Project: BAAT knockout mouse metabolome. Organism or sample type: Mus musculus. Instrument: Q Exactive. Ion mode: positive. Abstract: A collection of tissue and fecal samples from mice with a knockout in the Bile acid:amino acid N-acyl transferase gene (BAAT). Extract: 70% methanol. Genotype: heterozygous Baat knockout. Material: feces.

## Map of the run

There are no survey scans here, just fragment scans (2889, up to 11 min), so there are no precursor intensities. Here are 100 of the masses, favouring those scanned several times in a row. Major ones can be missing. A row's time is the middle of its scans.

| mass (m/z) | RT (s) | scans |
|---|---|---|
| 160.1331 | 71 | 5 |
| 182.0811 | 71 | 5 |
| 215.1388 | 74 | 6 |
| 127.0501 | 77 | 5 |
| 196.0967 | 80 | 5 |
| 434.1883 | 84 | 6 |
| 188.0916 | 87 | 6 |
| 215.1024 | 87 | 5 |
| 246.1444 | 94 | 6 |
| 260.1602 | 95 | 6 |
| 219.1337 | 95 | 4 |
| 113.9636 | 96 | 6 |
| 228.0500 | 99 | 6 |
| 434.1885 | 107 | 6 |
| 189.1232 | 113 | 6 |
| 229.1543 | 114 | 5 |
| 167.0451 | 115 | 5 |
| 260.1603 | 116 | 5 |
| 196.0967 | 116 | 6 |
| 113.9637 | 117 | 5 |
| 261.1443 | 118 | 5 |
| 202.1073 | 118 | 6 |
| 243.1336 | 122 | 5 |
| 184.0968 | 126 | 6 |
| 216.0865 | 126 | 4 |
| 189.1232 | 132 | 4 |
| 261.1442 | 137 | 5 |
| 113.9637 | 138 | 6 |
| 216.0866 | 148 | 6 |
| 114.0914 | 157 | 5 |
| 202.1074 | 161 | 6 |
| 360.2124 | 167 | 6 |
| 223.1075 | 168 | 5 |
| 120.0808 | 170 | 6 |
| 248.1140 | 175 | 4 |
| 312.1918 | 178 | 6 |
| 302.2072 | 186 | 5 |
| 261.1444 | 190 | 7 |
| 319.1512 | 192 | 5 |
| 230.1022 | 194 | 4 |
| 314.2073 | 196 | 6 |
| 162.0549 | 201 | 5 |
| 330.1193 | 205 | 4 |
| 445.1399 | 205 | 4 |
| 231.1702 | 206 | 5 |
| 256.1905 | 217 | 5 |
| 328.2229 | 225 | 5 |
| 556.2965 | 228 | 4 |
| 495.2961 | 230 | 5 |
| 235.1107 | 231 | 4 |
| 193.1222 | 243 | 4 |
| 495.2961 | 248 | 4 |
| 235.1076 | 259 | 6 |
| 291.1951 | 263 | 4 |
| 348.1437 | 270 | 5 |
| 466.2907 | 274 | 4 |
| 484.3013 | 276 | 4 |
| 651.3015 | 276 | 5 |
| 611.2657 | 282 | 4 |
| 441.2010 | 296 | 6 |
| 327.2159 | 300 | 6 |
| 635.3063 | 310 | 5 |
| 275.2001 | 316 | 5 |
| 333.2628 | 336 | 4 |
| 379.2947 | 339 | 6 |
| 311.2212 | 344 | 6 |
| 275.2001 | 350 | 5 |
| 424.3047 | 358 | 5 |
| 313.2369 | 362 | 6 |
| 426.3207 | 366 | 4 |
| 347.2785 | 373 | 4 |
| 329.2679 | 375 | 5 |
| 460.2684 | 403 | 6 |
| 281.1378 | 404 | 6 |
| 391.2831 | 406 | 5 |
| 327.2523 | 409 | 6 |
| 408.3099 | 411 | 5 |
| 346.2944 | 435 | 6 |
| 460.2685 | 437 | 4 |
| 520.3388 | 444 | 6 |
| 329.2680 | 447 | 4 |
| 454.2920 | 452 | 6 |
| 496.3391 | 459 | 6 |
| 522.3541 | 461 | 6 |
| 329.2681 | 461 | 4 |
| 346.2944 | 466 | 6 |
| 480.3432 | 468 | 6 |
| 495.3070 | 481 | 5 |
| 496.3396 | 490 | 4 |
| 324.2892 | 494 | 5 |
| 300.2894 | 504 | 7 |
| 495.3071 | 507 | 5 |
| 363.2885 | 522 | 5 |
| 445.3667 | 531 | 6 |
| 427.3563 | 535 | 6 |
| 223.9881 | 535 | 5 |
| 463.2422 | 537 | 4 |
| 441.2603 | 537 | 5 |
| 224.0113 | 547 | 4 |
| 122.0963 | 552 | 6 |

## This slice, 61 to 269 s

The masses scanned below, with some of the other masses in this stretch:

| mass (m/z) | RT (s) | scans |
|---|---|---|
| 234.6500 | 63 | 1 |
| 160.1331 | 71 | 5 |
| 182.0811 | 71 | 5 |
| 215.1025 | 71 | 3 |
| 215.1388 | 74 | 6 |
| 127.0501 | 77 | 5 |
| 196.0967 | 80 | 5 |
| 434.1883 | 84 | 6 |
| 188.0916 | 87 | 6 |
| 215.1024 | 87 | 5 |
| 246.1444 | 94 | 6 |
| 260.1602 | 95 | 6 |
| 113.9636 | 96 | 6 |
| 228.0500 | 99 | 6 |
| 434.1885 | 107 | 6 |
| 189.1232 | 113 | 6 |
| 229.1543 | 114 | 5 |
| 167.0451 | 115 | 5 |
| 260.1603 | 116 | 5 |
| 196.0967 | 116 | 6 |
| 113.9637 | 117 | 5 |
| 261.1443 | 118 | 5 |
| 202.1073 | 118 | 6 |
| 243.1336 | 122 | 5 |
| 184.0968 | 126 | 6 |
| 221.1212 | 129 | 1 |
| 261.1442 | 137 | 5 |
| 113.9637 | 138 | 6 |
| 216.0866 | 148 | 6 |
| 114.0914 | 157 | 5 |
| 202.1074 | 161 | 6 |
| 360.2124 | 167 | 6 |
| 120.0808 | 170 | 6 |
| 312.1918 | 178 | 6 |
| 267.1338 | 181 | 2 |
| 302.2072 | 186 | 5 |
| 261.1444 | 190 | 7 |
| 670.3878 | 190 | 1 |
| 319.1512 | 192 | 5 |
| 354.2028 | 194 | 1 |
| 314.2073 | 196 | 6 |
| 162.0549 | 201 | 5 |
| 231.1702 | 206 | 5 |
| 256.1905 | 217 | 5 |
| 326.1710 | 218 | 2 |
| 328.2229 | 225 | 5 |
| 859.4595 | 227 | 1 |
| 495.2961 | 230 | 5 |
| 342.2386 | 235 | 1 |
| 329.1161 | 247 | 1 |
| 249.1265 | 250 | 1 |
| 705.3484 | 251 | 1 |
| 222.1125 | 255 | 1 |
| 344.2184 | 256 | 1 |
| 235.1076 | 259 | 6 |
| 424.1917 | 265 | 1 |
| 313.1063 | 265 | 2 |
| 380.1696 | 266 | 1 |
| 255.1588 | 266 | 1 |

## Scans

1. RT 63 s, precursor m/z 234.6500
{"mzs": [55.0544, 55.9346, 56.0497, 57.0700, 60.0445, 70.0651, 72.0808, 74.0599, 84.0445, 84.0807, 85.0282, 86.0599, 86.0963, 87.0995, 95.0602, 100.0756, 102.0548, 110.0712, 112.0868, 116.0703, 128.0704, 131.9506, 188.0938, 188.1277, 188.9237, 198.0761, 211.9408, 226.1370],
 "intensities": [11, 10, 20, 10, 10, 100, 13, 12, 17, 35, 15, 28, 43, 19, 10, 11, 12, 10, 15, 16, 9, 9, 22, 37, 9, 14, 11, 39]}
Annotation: Unknown.

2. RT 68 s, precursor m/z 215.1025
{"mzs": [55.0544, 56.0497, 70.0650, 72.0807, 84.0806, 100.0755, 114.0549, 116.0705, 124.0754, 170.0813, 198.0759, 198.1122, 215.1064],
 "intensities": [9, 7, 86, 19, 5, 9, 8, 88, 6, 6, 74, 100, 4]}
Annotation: C9H15N2O4+; most likely C9H14N2O4 as [M+H]+. No structure assigned.
Peak assignments:
55.0544 C4H7+
56.0497 C3H6N+
70.0650 C4H8N+
72.0807 C4H10N+
84.0806 C5H10N+
100.0755 C5H10NO+
114.0549 C5H8NO2+
116.0705 C5H10NO2+ (C4H5NO2 lost)
124.0754 C7H10NO+ (C2H5NO3 lost)
170.0813 C8H12NO3+ (CH3NO lost)
198.0759 C9H12NO4+ (NH3 lost)
Possible structures for C9H14N2O4 [M+H]+ (probability):
NC(=O)CCC(=O)N1CCCC1C(=O)O (in silico) (0.16)
none of these (0.84)

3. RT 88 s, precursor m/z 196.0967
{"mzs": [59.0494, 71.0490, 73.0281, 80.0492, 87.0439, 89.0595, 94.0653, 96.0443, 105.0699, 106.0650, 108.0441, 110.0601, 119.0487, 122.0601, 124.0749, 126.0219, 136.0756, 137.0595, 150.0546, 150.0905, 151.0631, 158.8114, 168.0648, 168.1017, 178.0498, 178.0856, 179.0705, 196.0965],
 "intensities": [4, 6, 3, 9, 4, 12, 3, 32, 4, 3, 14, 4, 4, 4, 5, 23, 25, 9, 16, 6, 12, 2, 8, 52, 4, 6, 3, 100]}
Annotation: Best ion formula, uncertain: C10H14NO3+.
Peak assignments:
59.0494 C3H7O+
71.0490 C4H7O+
73.0281 C3H5O2+
80.0492 C5H6N+
87.0439 C4H7O2+
89.0595 C4H9O2+
94.0653 C6H8N+
96.0443 C5H6NO+
105.0699 C8H9+ (C2H5NO3 lost)
106.0650 C7H8N+ (C3H6O3 lost)
108.0441 C6H6NO+ (C4H8O2 lost)
110.0601 C6H8NO+ (C4H6O2 lost)
119.0487 C8H7O+ (C2H7NO2 lost)
122.0601 C7H8NO+ (C3H6O2 lost)
124.0749 C7H10NO+ (C3H4O2 lost)
136.0756 C8H10NO+ (C2H4O2 lost)
137.0595 C8H9O2+ (C2H5NO lost)
150.0546 C8H8NO2+ (C2H6O lost)
150.0905 C9H12NO+ (CH2O2 lost)
151.0631 C8H9NO2+•
168.0648 C8H10NO3+ (C2H4 lost)
168.1017 C9H14NO2+ (CO lost)
178.0856 C10H12NO2+ (H2O lost)
179.0705 C10H11O3+ (NH3 lost)
196.0965 C10H14NO3+ precursor

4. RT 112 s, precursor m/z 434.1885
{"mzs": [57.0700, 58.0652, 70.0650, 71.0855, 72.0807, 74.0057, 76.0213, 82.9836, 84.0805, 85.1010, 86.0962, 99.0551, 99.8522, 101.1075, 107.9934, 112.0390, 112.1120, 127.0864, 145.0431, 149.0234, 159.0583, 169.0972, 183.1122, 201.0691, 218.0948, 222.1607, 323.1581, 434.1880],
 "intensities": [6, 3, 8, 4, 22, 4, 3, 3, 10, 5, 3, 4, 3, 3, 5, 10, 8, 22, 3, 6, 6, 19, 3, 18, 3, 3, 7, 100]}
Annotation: Best ion formula, uncertain: C17H32N5O4S2+.
Peak assignments:
57.0700 C4H9+
58.0652 C3H8N+
70.0650 C4H8N+
71.0855 C5H11+
72.0807 C4H10N+
74.0057 C2H4NS+
76.0213 C2H6NS+
84.0805 C5H10N+
85.1010 C6H13+
86.0962 C5H12N+
99.0551 C4H7N2O+
101.1075 C5H13N2+
107.9934 C2H6NS2+
112.0390 C5H6NO2+
112.1120 C7H14N+
127.0864 C6H11N2O+
145.0431 C5H9N2OS+
149.0234 C8H5O3+
159.0583 C6H11N2OS+
169.0972 C8H13N2O2+
183.1122 C9H15N2O2+
218.0948 C8H16N3O2S+
222.1607 C12H20N3O+
434.1880 C17H32N5O4S2+ precursor

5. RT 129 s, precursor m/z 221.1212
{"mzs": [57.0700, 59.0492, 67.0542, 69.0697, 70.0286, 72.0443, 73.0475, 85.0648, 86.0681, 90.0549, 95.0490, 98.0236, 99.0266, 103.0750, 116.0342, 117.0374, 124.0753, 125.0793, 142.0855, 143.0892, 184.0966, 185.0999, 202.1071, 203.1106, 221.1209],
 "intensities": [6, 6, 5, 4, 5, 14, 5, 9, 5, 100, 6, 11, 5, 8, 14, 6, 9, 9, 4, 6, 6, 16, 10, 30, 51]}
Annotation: [M+H]+ of C9H17NO5, probably pantothenic acid, CC(C)(CO)C(O)C(=O)NCCC(=O)O. What was isolated is the M+1 isotope of that ion.

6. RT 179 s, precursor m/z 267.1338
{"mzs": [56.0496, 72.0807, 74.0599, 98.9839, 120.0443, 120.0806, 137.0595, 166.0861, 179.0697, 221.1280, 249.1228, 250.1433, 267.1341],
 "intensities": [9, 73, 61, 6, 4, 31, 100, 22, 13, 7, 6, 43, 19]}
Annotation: [M+H]+ of C13H18N2O4; probably H-Thr-Phe-OH, CC(O)C(N)C(=O)NC(Cc1ccccc1)C(=O)O or a near isomer.
Peak assignments:
56.0496 C3H6N+
72.0807 C4H10N+
74.0599 C3H8NO+
120.0443 C7H6NO+
120.0806 C8H10N+
137.0595 C8H9O2+
166.0861 C9H12NO2+
179.0697 C10H11O3+ (C3H8N2O lost)
221.1280 C12H17N2O2+ (CH2O2 lost)
249.1228 C13H17N2O3+ (H2O lost)
267.1341 C13H19N2O4+ precursor

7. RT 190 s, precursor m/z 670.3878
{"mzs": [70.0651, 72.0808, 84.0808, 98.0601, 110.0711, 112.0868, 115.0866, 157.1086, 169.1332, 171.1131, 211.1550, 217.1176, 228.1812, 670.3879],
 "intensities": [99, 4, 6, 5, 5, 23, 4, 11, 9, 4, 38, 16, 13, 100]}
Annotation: Best ion formula, uncertain: C29H52N9O9+.
Peak assignments:
70.0651 C4H8N+
72.0808 C4H10N+
84.0808 C5H10N+
98.0601 C5H8NO+
110.0711 C5H8N3+
112.0868 C5H10N3+
115.0866 C5H11N2O+
157.1086 C6H13N4O+
169.1332 C9H17N2O+
171.1131 C8H15N2O2+
211.1550 C10H19N4O+
217.1176 C9H17N2O4+
228.1812 C10H22N5O+
670.3879 C29H52N9O9+ precursor

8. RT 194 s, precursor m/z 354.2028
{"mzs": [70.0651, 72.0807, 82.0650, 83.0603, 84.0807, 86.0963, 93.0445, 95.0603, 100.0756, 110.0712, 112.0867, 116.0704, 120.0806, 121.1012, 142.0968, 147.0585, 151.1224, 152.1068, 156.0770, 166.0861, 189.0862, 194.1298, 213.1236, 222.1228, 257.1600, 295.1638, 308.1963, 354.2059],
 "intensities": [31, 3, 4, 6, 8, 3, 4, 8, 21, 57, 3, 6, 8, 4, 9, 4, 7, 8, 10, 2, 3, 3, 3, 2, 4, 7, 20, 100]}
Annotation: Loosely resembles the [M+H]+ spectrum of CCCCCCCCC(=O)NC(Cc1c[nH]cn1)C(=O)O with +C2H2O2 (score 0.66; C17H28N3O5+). Candidate ion formulas, none certain: C17H28N3O5+, score 0.41. Fragments with one fitting formula: 152.1068 C9H14NO+, 151.1224 C9H15N2+, 142.0968 C6H12N3O+, 121.1012 C9H13+, 120.0806 C8H10N+, 116.0704 C5H10NO2+, 112.0867 C5H10N3+, 110.0712 C5H8N3+, 100.0756 C5H10NO+, 95.0603 C5H7N2+, 93.0445 C5H5N2+, 86.0963 C5H12N+, 84.0807 C5H10N+, 83.0603 C4H7N2+, 82.0650 C5H8N+, 72.0807 C4H10N+, 70.0651 C4H8N+. Commonly read as 110.0712 (histidine immonium), 70.0651 (proline immonium), though other structures fit.

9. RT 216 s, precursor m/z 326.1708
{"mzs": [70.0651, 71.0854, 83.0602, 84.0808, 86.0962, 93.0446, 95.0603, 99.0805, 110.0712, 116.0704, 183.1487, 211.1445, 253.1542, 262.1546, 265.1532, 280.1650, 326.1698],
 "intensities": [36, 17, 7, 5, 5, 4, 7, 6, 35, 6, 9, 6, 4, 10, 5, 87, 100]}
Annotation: C15H24N3O5+; most likely C15H23N3O5 as [M+H]+. No structure assigned. A better scan would help confirm this.
Peak assignments:
70.0651 C4H8N+
71.0854 C5H11+
83.0602 C4H7N2+
84.0808 C5H10N+
86.0962 C5H12N+
93.0446 C5H5N2+
95.0603 C5H7N2+
99.0805 C6H11O+
110.0712 C5H8N3+
116.0704 C5H10NO2+
183.1487 C10H19N2O+
211.1445 C11H19N2O2+
253.1542 C13H21N2O3+ (C2H3NO2 lost)
262.1546 C14H20N3O2+ (CH2O2 + H2O lost)
280.1650 C14H22N3O3+ (CH2O2 lost)
326.1698 C15H24N3O5+ precursor
Possible structures for C15H23N3O5 [M+H]+ (probability):
O=C(O)CCCCCCCC(=O)NC(Cc1cnc[nH]1)C(=O)O (in silico) (0.12)
none of these (0.88)

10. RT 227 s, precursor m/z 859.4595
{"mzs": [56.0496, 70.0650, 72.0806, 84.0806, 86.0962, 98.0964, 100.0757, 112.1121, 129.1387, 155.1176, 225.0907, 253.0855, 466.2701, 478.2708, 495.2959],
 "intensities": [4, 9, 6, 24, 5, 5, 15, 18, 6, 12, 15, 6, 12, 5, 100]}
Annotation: Fragments with one fitting formula: 155.1176 C8H15N2O+, 129.1387 C7H17N2+, 112.1121 C7H14N+, 100.0757 C5H10NO+, 84.0806 C5H10N+, 72.0806 C4H10N+, 70.0650 C4H8N+. Commonly read as 84.0806 (lysine or pipecolate immonium), though other structures fit.

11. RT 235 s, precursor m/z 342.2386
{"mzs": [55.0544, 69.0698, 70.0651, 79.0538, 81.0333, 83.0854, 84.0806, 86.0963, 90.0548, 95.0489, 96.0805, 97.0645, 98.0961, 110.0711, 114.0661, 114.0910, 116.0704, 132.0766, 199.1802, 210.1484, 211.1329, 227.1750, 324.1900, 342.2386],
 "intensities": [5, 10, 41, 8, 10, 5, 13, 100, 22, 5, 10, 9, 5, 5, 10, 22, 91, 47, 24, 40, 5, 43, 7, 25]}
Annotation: Tentatively Ile-Ile-Pro, CCC(C)C(N)C(=O)NC(C(=O)N1CCCC1C(=O)O)C(C)CC or a related isomer (C17H31N3O4, [M+H]+).
Peak assignments:
55.0544 C4H7+
69.0698 C5H9+
70.0651 C4H8N+
79.0538 C6H7+
81.0333 C5H5O+
83.0854 C6H11+
84.0806 C5H10N+
86.0963 C5H12N+
90.0548 C3H8NO2+
95.0489 C6H7O+
96.0805 C6H10N+
97.0645 C6H9O+
98.0961 C6H12N+
110.0711 C5H8N3+
114.0661 C4H8N3O+
114.0910 C6H12NO+
116.0704 C5H10NO2+
132.0766 C4H10N3O2+
199.1802 C11H23N2O+
210.1484 C12H20NO2+
211.1329 C12H19O3+
227.1750 C12H23N2O2+
342.2386 C17H32N3O4+ precursor
Possible structures for C17H31N3O4 [M+H]+ (probability):
Ile-Ile-Pro, CCC(C)C(N)C(=O)NC(C(=O)N1CCCC1C(=O)O)C(C)CC (0.23)
Ile-Leu-Pro, CCC(C)C(N)C(=O)NC(CC(C)C)C(=O)N1CCCC1C(=O)O (0.08)
Leu-Ile-Pro, CCC(C)C(NC(=O)C(N)CC(C)C)C(=O)N1CCCC1C(=O)O (0.05)
Leu-Leu-Pro, CC(C)CC(N)C(=O)NC(CC(C)C)C(=O)N1CCCC1C(=O)O (0.05)
none of these (0.59)

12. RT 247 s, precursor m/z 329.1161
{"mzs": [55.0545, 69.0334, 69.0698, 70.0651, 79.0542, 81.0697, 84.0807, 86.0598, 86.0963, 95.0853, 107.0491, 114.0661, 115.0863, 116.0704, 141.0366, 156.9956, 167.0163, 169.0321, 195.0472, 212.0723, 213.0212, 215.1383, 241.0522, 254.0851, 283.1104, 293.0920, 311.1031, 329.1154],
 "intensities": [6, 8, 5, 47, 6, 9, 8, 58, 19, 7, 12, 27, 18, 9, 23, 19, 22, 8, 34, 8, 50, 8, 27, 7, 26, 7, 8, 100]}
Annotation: Best ion formula, uncertain: C14H21N2O5S+.
Peak assignments:
55.0545 C4H7+
69.0334 C4H5O+
69.0698 C5H9+
70.0651 C4H8N+
79.0542 C6H7+
81.0697 C6H9+
84.0807 C5H10N+
86.0598 C4H8NO+
86.0963 C5H12N+
95.0853 C7H11+
107.0491 C7H7O+
115.0863 C5H11N2O+
116.0704 C5H10NO2+
141.0366 C7H9OS+
156.9956 C6H5O3S+
167.0163 C8H7O2S+
169.0321 C8H9O2S+
195.0472 C10H11O2S+
213.0212 C9H9O4S+
215.1383 C10H19N2O3+
241.0522 C11H13O4S+ (C3H8N2O lost)
254.0851 C12H16NO3S+ (C2H5NO2 lost)
283.1104 C13H19N2O3S+ (CH2O2 lost)
329.1154 C14H21N2O5S+ precursor

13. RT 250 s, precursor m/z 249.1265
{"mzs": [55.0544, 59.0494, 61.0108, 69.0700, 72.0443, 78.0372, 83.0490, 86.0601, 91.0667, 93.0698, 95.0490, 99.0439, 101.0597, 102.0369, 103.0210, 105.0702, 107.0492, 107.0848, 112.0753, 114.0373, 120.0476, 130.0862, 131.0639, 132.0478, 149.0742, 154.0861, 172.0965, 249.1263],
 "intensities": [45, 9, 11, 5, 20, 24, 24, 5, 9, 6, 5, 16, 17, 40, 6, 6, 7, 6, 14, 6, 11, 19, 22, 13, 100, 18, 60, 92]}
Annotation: C10H21N2O3S+; most likely C10H20N2O3S as [M+H]+. No structure assigned.
Peak assignments:
55.0544 C4H7+
59.0494 C3H7O+
61.0108 C2H5S+
69.0700 C5H9+
72.0443 C3H6NO+
78.0372 C2H8NS+
83.0490 C5H7O+
86.0601 C4H8NO+
93.0698 C7H9+
95.0490 C6H7O+
99.0439 C5H7O2+
101.0597 C5H9O2+
102.0369 C4H8NS+
103.0210 C4H7OS+
105.0702 C8H9+
107.0492 C7H7O+
107.0848 C8H11+
112.0753 C6H10NO+
114.0373 C5H8NS+
120.0476 C4H10NOS+
130.0862 C6H12NO2+
131.0639 C5H11N2S+
132.0478 C5H10NOS+
149.0742 C5H13N2OS+
154.0861 C8H12NO2+
172.0965 C8H14NO3+ (C2H7NS lost)
249.1263 C10H21N2O3S+ precursor

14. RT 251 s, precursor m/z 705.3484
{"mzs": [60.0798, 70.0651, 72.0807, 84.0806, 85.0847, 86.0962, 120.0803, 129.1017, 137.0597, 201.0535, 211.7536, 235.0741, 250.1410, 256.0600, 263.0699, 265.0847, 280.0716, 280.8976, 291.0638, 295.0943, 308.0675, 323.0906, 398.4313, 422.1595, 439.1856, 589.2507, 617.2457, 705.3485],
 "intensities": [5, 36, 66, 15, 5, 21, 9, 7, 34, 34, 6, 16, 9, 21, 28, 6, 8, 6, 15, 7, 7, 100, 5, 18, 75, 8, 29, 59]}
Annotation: Best ion formula, uncertain: C38H49N4O9+.
Peak assignments:
60.0798 C3H10N+
70.0651 C4H8N+
72.0807 C4H10N+
84.0806 C5H10N+
86.0962 C5H12N+
120.0803 C8H10N+
129.1017 C6H13N2O+
137.0597 C8H9O2+
201.0535 C12H9O3+
235.0741 C14H9N3O+•
256.0600 C14H10NO4+
263.0699 C17H11O3+
265.0847 C17H13O3+
280.0716 C15H10N3O3+
323.0906 C19H15O5+
422.1595 C24H24NO6+
439.1856 C24H27N2O6+
705.3485 C38H49N4O9+ precursor

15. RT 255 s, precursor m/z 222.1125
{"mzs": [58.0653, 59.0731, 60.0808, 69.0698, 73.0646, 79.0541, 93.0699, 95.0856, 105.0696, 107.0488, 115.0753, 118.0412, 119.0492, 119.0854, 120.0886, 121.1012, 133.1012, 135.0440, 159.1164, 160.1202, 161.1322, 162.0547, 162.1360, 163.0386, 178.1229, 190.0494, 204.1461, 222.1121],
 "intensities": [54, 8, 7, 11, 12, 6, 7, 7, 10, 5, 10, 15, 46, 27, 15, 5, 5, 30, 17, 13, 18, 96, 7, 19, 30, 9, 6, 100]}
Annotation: Best ion formula, uncertain: C12H16NO3+.
Peak assignments:
58.0653 C3H8N+
60.0808 C3H10N+
69.0698 C5H9+
73.0646 C4H9O+
79.0541 C6H7+
93.0699 C7H9+
95.0856 C7H11+
105.0696 C8H9+
107.0488 C7H7O+
115.0753 C6H11O2+
118.0412 C8H6O+•
119.0492 C8H7O+
119.0854 C9H11+
121.1012 C9H13+
133.1012 C10H13+ (C2H3NO3 lost)
135.0440 C8H7O2+ (C4H9NO lost)
162.0547 C9H8NO2+ (C3H8O lost)
163.0386 C9H7O3+ (C3H9N lost)
178.1229 C11H16NO+ (CO2 lost)
222.1121 C12H16NO3+ precursor

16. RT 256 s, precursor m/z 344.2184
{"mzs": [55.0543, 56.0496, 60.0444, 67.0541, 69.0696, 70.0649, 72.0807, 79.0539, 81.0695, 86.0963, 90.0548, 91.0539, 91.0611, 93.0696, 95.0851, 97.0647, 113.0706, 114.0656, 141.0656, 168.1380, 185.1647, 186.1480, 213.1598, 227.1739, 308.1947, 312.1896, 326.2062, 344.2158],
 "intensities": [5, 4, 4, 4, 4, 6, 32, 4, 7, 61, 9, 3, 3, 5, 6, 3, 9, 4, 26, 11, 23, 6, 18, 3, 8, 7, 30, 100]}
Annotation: C16H30N3O5+; most likely C16H29N3O5 as [M+H]+. No structure assigned.
Peak assignments:
55.0543 C4H7+
56.0496 C3H6N+
60.0444 C2H6NO+
67.0541 C5H7+
69.0696 C5H9+
70.0649 C4H8N+
72.0807 C4H10N+
79.0539 C6H7+
81.0695 C6H9+
86.0963 C5H12N+
90.0548 C3H8NO2+
91.0539 C7H7+
93.0696 C7H9+
95.0851 C7H11+
97.0647 C6H9O+
113.0706 C5H9N2O+
114.0656 C4H8N3O+
141.0656 C6H9N2O2+
168.1380 C10H18NO+
185.1647 C10H21N2O+
186.1480 C10H20NO2+
213.1598 C11H21N2O2+
326.2062 C16H28N3O4+ (H2O lost)
344.2158 C16H30N3O5+ precursor

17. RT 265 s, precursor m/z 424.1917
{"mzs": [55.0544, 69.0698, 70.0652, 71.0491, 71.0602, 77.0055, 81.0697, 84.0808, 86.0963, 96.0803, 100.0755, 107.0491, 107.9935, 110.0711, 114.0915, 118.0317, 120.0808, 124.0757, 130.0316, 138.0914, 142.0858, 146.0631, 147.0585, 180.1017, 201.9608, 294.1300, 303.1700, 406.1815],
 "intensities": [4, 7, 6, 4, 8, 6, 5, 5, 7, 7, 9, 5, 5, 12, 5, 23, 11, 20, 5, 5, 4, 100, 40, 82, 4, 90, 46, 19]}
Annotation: Losses from the precursor: H2O to 406.1815. Fragments with one fitting formula: 124.0757 C7H10NO+, 120.0808 C8H10N+, 110.0711 C5H8N3+, 107.0491 C7H7O+, 100.0755 C5H10NO+, 96.0803 C6H10N+, 86.0963 C5H12N+, 84.0808 C5H10N+, 71.0602 C3H7N2+, 70.0652 C4H8N+, 69.0698 C5H9+.

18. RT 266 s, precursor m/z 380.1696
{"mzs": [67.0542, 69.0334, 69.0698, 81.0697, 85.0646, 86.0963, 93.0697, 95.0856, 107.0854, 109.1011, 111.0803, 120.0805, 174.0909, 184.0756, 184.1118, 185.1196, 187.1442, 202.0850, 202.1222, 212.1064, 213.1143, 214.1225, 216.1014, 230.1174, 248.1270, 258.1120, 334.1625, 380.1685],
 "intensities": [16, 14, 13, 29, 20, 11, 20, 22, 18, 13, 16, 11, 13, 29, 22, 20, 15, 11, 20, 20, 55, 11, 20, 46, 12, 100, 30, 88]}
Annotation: Best ion formula, uncertain: C19H26NO7+.
Peak assignments:
67.0542 C5H7+
69.0334 C4H5O+
69.0698 C5H9+
81.0697 C6H9+
85.0646 C5H9O+
86.0963 C5H12N+
93.0697 C7H9+
95.0856 C7H11+
107.0854 C8H11+
109.1011 C8H13+
111.0803 C7H11O+
120.0805 C8H10N+
174.0909 C11H12NO+
184.0756 C12H10NO+
184.1118 C13H14N+
185.1196 C13H15N+•
202.0850 C12H12NO2+
202.1222 C13H16NO+
212.1064 C14H14NO+
213.1143 C14H15NO+•
214.1225 C14H16NO+
216.1014 C13H14NO2+
230.1174 C14H16NO2+
248.1270 C14H18NO3+
258.1120 C15H16NO3+
380.1685 C19H26NO7+ precursor

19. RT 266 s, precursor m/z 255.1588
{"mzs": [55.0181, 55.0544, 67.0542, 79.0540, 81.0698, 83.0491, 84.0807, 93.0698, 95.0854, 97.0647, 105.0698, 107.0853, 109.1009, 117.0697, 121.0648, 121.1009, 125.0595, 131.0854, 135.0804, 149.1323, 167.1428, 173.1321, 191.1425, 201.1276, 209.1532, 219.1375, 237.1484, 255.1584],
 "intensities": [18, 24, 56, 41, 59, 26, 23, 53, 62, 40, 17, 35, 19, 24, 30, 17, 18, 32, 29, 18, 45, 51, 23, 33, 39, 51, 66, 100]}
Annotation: Losses from the precursor: H2O to 237.1484, 2 H2O to 219.1375, CH2O2 to 209.1532, 3 H2O to 201.1276. Fragments with one fitting formula: 167.1428 C11H19O+, 149.1323 C11H17+, 135.0804 C9H11O+, 125.0595 C7H9O2+, 121.1009 C9H13+, 121.0648 C8H9O+, 109.1009 C8H13+, 107.0853 C8H11+, 105.0698 C8H9+, 97.0647 C6H9O+, 95.0854 C7H11+, 93.0698 C7H9+, 84.0807 C5H10N+, 83.0491 C5H7O+, 81.0698 C6H9+, 79.0540 C6H7+, 67.0542 C5H7+, 55.0544 C4H7+, 55.0181 C3H3O+. Commonly read as 84.0807 (lysine or pipecolate immonium), though other structures fit.

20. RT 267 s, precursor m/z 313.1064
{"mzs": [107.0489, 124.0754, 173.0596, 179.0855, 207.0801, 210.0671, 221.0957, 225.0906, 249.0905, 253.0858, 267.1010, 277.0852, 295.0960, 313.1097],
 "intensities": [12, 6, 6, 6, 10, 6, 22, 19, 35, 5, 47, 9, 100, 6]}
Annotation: Composition C18H17O5+; not identified further.
Peak assignments:
107.0489 C7H7O+
173.0596 C11H9O2+
179.0855 C14H11+
207.0801 C15H11O+
221.0957 C16H13O+ (C2H4O4 lost)
225.0906 C15H13O2+ (C3H4O3 lost)
249.0905 C17H13O2+ (CH2O2 + H2O lost)
253.0858 C16H13O3+ (C2H4O2 lost)
267.1010 C17H15O3+ (CH2O2 lost)
277.0852 C18H13O3+ (2 H2O lost)
295.0960 C18H15O4+ (H2O lost)
313.1097 C18H17O5+ precursor

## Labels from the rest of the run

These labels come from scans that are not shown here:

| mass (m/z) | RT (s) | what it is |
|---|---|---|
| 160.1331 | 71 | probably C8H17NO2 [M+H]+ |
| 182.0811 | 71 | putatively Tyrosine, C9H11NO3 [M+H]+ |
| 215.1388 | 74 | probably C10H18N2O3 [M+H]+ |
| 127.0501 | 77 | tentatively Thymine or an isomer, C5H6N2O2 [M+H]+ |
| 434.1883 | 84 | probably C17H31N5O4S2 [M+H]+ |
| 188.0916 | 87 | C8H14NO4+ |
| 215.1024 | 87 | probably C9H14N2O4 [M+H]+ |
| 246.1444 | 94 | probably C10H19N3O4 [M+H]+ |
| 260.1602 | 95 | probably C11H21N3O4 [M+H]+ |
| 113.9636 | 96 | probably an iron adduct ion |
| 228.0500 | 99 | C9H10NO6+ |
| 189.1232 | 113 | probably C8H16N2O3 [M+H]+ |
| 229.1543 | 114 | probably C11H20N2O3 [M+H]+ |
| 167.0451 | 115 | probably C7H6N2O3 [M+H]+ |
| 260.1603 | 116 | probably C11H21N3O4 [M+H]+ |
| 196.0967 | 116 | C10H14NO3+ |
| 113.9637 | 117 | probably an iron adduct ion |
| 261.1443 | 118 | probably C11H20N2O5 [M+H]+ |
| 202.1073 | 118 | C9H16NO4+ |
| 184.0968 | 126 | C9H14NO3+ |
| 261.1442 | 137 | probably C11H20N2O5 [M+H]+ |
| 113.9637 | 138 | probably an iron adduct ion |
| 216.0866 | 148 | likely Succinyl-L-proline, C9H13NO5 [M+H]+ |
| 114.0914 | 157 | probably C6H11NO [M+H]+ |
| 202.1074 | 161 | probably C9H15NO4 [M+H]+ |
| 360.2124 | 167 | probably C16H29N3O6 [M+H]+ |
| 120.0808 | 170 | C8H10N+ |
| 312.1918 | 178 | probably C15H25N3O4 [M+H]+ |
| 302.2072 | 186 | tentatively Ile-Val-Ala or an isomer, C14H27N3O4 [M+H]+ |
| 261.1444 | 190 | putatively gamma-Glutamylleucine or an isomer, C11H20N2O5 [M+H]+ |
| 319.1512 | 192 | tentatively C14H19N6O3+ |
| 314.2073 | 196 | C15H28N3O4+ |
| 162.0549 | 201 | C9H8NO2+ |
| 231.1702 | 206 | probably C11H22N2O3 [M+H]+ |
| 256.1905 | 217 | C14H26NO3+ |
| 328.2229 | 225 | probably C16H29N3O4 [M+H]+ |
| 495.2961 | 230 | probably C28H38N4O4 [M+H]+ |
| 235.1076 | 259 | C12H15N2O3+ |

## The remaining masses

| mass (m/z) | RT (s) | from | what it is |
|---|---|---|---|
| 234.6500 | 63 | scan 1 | unassigned |
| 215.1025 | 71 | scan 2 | probably C9H14N2O4 [M+H]+ |
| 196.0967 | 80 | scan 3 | tentatively C10H14NO3+ |
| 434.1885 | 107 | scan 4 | tentatively C17H32N5O4S2+ |
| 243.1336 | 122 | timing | probably [M+H-H2O]+ of the molecule that gives 261.1443 (C11H20N2O5) |
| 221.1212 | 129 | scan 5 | perhaps an isotope peak of C9H18NO5+ |
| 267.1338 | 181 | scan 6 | likely H-Thr-Phe-OH or an isomer, C13H18N2O4 [M+H]+ |
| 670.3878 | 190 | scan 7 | tentatively C29H52N9O9+ |
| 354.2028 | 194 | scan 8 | unassigned |
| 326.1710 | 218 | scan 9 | probably C15H23N3O5 [M+H]+ |
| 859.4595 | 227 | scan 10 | unassigned |
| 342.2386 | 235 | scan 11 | tentatively Ile-Ile-Pro or an isomer, C17H31N3O4 [M+H]+ |
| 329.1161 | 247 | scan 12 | tentatively C14H21N2O5S+ |
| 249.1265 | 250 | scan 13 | probably C10H20N2O3S [M+H]+ |
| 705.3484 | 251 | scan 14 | tentatively C38H49N4O9+ |
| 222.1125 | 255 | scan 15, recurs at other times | tentatively C12H16NO3+ (perhaps background, or a peak's tail) |
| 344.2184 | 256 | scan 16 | probably C16H29N3O5 [M+H]+ |
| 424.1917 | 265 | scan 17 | unassigned |
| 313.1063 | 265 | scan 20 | C18H17O5+ |
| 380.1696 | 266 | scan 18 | tentatively C19H26NO7+ |
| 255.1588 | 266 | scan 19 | unassigned |

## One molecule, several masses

- At 118 s, 2 masses probably come from one molecule, C11H20N2O5: 261.1443 [M+H]+ and 243.1336 [M+H-H2O]+.